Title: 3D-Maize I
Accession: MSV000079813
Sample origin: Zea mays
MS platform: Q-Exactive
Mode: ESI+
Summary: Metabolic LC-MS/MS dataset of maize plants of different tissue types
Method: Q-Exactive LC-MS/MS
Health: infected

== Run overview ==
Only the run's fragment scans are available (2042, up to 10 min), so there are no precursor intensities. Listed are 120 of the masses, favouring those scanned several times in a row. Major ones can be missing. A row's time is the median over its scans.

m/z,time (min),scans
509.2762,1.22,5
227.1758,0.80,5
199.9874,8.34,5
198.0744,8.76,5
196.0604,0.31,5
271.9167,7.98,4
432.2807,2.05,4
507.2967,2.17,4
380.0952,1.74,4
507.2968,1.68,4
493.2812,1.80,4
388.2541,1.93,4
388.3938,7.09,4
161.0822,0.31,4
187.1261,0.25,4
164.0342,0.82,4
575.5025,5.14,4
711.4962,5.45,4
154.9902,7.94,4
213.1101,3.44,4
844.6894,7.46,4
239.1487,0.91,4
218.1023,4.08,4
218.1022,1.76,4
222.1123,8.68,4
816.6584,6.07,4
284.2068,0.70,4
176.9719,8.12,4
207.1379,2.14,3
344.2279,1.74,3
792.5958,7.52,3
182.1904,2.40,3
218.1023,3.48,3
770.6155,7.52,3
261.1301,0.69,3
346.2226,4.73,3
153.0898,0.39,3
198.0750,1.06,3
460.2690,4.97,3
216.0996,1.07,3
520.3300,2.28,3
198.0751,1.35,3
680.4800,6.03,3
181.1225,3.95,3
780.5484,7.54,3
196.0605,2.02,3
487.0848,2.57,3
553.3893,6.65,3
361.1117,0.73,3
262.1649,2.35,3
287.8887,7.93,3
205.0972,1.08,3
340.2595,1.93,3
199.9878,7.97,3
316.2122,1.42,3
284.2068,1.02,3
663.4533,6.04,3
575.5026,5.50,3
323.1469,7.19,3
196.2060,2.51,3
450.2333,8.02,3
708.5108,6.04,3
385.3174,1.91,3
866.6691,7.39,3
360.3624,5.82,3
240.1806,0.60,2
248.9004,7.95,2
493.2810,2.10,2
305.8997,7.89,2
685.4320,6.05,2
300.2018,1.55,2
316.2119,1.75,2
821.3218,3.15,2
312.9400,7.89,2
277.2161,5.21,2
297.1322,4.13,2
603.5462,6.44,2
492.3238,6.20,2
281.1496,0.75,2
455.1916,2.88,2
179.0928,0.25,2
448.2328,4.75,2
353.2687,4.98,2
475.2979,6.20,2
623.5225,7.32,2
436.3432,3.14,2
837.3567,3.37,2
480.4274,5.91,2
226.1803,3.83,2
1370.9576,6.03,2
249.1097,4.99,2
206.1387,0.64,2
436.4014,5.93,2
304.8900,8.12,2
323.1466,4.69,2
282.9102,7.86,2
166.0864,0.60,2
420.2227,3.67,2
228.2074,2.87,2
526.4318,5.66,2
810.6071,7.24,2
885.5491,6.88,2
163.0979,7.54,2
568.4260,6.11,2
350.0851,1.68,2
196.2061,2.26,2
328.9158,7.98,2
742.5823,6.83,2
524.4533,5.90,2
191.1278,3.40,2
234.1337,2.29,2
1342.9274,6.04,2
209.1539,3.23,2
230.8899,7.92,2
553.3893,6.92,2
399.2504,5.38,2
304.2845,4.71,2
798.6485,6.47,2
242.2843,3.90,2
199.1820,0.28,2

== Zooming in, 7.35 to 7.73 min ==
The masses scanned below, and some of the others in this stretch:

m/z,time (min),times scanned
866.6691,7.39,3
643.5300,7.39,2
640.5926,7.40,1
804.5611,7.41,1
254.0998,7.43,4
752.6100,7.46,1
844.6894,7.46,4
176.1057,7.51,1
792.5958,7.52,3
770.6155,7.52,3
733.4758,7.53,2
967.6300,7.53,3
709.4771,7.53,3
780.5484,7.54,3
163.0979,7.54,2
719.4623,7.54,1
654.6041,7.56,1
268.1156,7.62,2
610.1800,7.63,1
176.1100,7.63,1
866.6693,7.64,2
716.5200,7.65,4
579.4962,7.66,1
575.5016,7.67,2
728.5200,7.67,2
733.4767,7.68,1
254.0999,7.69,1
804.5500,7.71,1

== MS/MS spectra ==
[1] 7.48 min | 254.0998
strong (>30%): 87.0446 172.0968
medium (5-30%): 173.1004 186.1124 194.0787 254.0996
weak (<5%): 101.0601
Tentatively 2-[acetyl(2-acetyloxyethyl)amino]ethyl acetate, CC(=O)OCCN(CCOC(C)=O)C(C)=O (C10H17NO5, [M+Na]+).
Peaks: 254.0996 = precursor; 194.0787 = C8H13NNaO3+ (loss of C2H4O2); 186.1124 = C9H16NO3+ (loss of CHNaO2); 172.0968 = C8H14NO3+ (loss of C2H3NaO2); 101.0601 = C5H9O2+; 87.0446 = C4H7O2+
Ranked candidates for C10H17NO5 [M+Na]+: 2-[acetyl(2-acetyloxyethyl)amino]ethyl acetate, CC(=O)OCCN(CCOC(C)=O)C(C)=O, p=65%; other, p=35%

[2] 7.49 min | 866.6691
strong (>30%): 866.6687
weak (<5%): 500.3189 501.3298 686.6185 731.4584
Ion C48H93NNaO10+, likely [M+Na]+ of C48H93NO10; structure open. A better scan would help confirm this.
Peaks: 866.6687 = precursor; 500.3189 = C24H47NNaO8+

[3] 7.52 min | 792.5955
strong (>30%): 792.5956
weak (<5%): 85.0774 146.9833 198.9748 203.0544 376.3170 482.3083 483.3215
Ion C44H83NNaO9+, likely [M+Na]+ of C44H83NO9; structure open.

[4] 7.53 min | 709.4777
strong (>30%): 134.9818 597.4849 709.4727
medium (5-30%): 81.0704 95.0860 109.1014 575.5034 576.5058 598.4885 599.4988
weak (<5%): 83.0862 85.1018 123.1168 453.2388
Ion C38H71NaO8P+, likely [M+Na]+ of C38H71O8P; structure open.
Peaks: 709.4727 = precursor; 453.2388 = C22H39NaO6P+; 134.9818 = CH5NaO4P+; 123.1168 = C9H15+; 109.1014 = C8H13+; 95.0860 = C7H11+; 85.1018 = C6H13+; 83.0862 = C6H11+; 81.0704 = C6H9+
Ranked candidates for C38H71O8P [M+Na]+: CCCCCC=CCC=CCCCCCCCC(=O)OC(COC(=O)CCCCCCCCCCCCCCC)COP(=O)(O)OC, p=21%; CCCC=CCC=CCCCCCCCC(=O)OC(COC(=O)CCCCCCCCCCCCCCCCC)COP(=O)(O)OC, p=4%; CCCCCC=CCC=CCCCCCCCCCC(=O)OC(COC(=O)CCCCCCCCCCCCC)COP(=O)(O)OC, p=3%; CCCCCCC=CCC=CCCCCCCCC(=O)OC(COC(=O)CCCCCCCCCCCCCC)COP(=O)(O)OC, p=3%; other, p=69%

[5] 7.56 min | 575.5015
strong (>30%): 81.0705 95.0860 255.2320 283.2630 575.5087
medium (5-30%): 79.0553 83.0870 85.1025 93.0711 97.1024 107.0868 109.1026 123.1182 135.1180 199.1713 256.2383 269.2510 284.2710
Low-mass fragments fit 95.0860 C7H11+, 81.0705 C6H9+. Candidate ion formulas, none certain: C37H67O4+ 0.23.

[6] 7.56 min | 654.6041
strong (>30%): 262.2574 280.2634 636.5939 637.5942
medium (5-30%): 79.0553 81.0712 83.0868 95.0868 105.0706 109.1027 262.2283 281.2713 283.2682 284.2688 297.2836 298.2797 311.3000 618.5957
Ion C40H80NO5+, likely [M+H]+ of C40H79NO5; structure open.

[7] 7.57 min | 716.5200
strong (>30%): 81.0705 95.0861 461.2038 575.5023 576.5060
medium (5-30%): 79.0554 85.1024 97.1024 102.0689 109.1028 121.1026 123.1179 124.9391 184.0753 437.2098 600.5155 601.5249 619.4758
Tentative composition C39H75NO8P+.
Peaks: 619.4758 = C37H66NO4P+•; 600.5155 = C35H71NO4P+; 184.0753 = C12H10NO+; 123.1179 = C9H15+; 97.1024 = C7H13+; 95.0861 = C7H11+; 85.1024 = C6H13+; 81.0705 = C6H9+; 79.0554 = C6H7+

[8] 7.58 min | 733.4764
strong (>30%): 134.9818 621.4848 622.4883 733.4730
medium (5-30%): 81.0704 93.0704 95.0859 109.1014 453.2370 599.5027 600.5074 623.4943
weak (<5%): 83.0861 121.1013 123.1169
Tentatively CCCCCC=CCC=CCCCCCCCC(=O)OCC(COP(=O)(O)OC)OC(=O)CCCCCCCC=CCC=CCCCCC or a related isomer (C40H71O8P, [M+Na]+).
Peaks: 733.4730 = precursor; 134.9818 = CH5NaO4P+; 123.1169 = C9H15+; 121.1013 = C9H13+; 109.1014 = C8H13+; 95.0859 = C7H11+; 93.0704 = C7H9+; 83.0861 = C6H11+; 81.0704 = C6H9+

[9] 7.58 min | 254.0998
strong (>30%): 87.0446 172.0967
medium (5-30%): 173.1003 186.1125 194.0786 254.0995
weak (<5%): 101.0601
Tentatively 2-[acetyl(2-acetyloxyethyl)amino]ethyl acetate, CC(=O)OCCN(CCOC(C)=O)C(C)=O (C10H17NO5, [M+Na]+). Class: Carboxylic acids and derivatives.
Peaks: 254.0995 = precursor; 194.0786 = C8H13NNaO3+ (loss of C2H4O2); 186.1125 = C9H16NO3+ (loss of CHNaO2); 172.0967 = C8H14NO3+ (loss of C2H3NaO2); 101.0601 = C5H9O2+; 87.0446 = C4H7O2+
Ranked candidates for C10H17NO5 [M+Na]+: 2-[acetyl(2-acetyloxyethyl)amino]ethyl acetate, CC(=O)OCCN(CCOC(C)=O)C(C)=O, p=65%; other, p=35%

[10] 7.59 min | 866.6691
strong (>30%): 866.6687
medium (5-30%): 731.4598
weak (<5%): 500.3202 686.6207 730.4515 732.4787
Tentative composition C48H93NNaO10+. A better scan would help confirm this.

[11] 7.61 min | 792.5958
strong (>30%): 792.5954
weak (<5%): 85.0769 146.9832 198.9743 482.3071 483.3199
Tentative composition C44H83NNaO9+. A better scan would help confirm this.

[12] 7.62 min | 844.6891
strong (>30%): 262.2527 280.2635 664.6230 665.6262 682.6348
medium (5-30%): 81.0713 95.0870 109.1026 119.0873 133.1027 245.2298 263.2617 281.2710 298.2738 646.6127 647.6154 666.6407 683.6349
Appears at about the same time as scan 2, and together they fit one molecule, C48H93NO10, as [M+Na]+ there and [M+H]+ here. A weak lead: HexCer 42:1;O4, C48H93NO10, [M+H]+.
Peaks: 683.6349 = C46H83O3+; 682.6348 = C42H84NO5+; 666.6407 = C42H84NO4+; 665.6262 = C46H81O2+; 664.6230 = C42H82NO4+; 647.6154 = C46H79O+; 646.6127 = C42H80NO3+; 298.2738 = C18H36NO2+; 280.2635 = C18H34NO+; 262.2527 = C18H32N+

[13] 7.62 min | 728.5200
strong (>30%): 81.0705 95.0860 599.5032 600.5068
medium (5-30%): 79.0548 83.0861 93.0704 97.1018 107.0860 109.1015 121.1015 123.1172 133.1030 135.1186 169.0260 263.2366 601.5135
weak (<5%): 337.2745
[M+NH4]+ of C40H71O8P; probably CCCCCC=CCC=CCCCCCCCC(=O)OCC(COP(=O)(O)OC)OC(=O)CCCCCCCC=CCC=CCCCCC or a near isomer.
Peaks: 599.5032 = C39H67O4+; 337.2745 = C21H37O3+; 169.0260 = C4H10O5P+; 123.1172 = C9H15+; 121.1015 = C9H13+; 109.1015 = C8H13+; 107.0860 = C8H11+; 97.1018 = C7H13+; 95.0860 = C7H11+; 93.0704 = C7H9+; 83.0861 = C6H11+; 81.0705 = C6H9+; 79.0548 = C6H7+

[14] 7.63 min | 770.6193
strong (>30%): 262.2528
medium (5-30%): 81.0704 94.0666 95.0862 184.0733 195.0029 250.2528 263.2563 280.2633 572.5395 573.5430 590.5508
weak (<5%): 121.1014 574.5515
Comes out with scan 3, and the two masses fit one molecule, C44H83NO9, as [M+Na]+ there and [M+H]+ here. From this scan alone: Low-mass fragments fit 95.0862 C7H11+, 81.0704 C6H9+.

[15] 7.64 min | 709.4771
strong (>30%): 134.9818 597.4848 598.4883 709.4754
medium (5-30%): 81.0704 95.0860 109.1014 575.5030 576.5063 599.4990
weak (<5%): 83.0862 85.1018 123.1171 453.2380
Ion C38H71NaO8P+, likely [M+Na]+ of C38H71O8P; structure open.
Peaks: 709.4754 = precursor; 453.2380 = C22H39NaO6P+; 134.9818 = CH5NaO4P+; 123.1171 = C9H15+; 109.1014 = C8H13+; 95.0860 = C7H11+; 85.1018 = C6H13+; 83.0862 = C6H11+; 81.0704 = C6H9+
Ranked candidates for C38H71O8P [M+Na]+: CCCCCC=CCC=CCCCCCCCC(=O)OC(COC(=O)CCCCCCCCCCCCCCC)COP(=O)(O)OC, p=21%; CCCC=CCC=CCCCCCCCC(=O)OC(COC(=O)CCCCCCCCCCCCCCCCC)COP(=O)(O)OC, p=4%; CCCCCC=CCC=CCCCCCCCCCC(=O)OC(COC(=O)CCCCCCCCCCCCC)COP(=O)(O)OC, p=3%; CCCCCCC=CCC=CCCCCCCCC(=O)OC(COC(=O)CCCCCCCCCCCCCC)COP(=O)(O)OC, p=3%; other, p=69%

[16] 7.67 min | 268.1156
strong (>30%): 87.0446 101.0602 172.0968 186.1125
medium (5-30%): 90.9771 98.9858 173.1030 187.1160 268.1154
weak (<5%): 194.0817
Ion C11H19NNaO5+, likely [M+Na]+ of C11H19NO5; structure open. Another ion of the same compound would help confirm this.
Peaks: 268.1154 = precursor; 194.0817 = C10H12NO3+; 186.1125 = C9H16NO3+ (loss of C2H3NaO2); 172.0968 = C8H14NO3+ (loss of C3H5NaO2); 101.0602 = C5H9O2+; 87.0446 = C4H7O2+

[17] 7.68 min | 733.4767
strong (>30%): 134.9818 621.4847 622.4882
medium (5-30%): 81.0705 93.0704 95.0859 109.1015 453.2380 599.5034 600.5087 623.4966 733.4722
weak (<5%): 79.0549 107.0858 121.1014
Tentatively CCCCCC=CCC=CCCCCCCCC(=O)OCC(COP(=O)(O)OC)OC(=O)CCCCCCCC=CCC=CCCCCC or a related isomer (C40H71O8P, [M+Na]+). A better scan would help confirm this.
Peaks: 733.4722 = precursor; 453.2380 = C22H39NaO6P+; 134.9818 = CH5NaO4P+; 121.1014 = C9H13+; 109.1015 = C8H13+; 107.0858 = C8H11+; 95.0859 = C7H11+; 93.0704 = C7H9+; 81.0705 = C6H9+; 79.0549 = C6H7+

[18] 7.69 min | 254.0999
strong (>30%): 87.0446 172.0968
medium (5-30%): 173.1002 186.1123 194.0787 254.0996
Tentatively 2-[acetyl(2-acetyloxyethyl)amino]ethyl acetate, CC(=O)OCCN(CCOC(C)=O)C(C)=O (C10H17NO5, [M+Na]+).
Peaks: 254.0996 = precursor; 194.0787 = C8H13NNaO3+ (loss of C2H4O2); 186.1123 = C9H16NO3+ (loss of CHNaO2); 172.0968 = C8H14NO3+ (loss of C2H3NaO2); 87.0446 = C4H7O2+
Ranked candidates for C10H17NO5 [M+Na]+: 2-[acetyl(2-acetyloxyethyl)amino]ethyl acetate, CC(=O)OCCN(CCOC(C)=O)C(C)=O, p=65%; other, p=35%

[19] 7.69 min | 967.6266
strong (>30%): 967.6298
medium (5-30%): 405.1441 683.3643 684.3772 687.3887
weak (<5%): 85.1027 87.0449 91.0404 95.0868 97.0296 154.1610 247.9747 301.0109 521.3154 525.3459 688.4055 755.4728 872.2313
Low-mass fragments fit 87.0449 C4H7O2+.

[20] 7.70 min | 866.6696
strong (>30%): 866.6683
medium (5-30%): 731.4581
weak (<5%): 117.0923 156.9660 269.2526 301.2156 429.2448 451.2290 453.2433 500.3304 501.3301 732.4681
Tentative composition C48H93NNaO10+. A better scan would help confirm this.

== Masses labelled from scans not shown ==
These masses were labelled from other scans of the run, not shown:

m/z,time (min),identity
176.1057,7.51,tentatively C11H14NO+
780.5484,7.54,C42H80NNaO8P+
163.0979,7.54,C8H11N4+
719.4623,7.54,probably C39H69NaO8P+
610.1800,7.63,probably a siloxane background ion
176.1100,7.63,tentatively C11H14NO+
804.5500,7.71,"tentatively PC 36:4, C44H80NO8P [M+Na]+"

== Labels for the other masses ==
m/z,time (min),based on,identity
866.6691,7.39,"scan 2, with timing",probably [M+Na]+ of the molecule that gives 844.6894 (tentatively HexCer 42:1;O4)
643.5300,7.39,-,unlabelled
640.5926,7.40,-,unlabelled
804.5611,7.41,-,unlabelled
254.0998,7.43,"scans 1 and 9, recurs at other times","tentatively 2-[acetyl(2-acetyloxyethyl)amino]ethyl acetate, C10H17NO5 [M+Na]+, usually a lab contaminant (perhaps background, or a peak's tail)"
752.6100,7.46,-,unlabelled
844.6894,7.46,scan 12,"tentatively HexCer 42:1;O4, C48H93NO10 [M+H]+"
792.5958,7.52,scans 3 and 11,probably C44H83NO9 [M+Na]+
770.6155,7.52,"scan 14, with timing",probably [M+H]+ of the molecule that gives 792.5958 (C44H83NO9)
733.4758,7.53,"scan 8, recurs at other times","tentatively CCCCCC=CCC=CCCCCCCCC(=O)OCC(COP(=O)(O)OC)OC(=O)CCCCCCCC=CCC=CCCCCC or an isomer, C40H71O8P [M+Na]+ (perhaps background, or a peak's tail)"
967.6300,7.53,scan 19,unlabelled
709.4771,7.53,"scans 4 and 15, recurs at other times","probably C38H71O8P [M+Na]+ (perhaps background, or a peak's tail)"
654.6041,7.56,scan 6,probably C40H79NO5 [M+H]+
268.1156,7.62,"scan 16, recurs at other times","probably C11H19NO5 [M+Na]+ (perhaps background, or a peak's tail)"
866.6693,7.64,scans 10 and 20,tentatively C48H93NNaO10+
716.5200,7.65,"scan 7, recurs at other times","tentatively C39H75NO8P+ (perhaps background, or a peak's tail)"
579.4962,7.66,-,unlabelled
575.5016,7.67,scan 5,unlabelled
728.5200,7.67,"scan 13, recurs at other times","likely CCCCCC=CCC=CCCCCCCCC(=O)OCC(COP(=O)(O)OC)OC(=O)CCCCCCCC=CCC=CCCCCC or an isomer, C40H71O8P [M+NH4]+ (perhaps background, or a peak's tail)"
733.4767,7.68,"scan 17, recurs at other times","tentatively CCCCCC=CCC=CCCCCCCCC(=O)OCC(COP(=O)(O)OC)OC(=O)CCCCCCCC=CCC=CCCCCC or an isomer, C40H71O8P [M+Na]+ (perhaps background, or a peak's tail)"
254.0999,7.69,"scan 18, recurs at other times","tentatively 2-[acetyl(2-acetyloxyethyl)amino]ethyl acetate, C10H17NO5 [M+Na]+, usually a lab contaminant (perhaps background, or a peak's tail)"

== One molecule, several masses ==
- At 7.46 min, 2 masses probably come from one molecule, tentatively HexCer 42:1;O4 (C48H93NO10): 844.6894 [M+H]+ and 866.6691 [M+Na]+.
- At 7.52 min, 2 masses probably come from one molecule, C44H83NO9: 792.5958 [M+Na]+ and 770.6155 [M+H]+.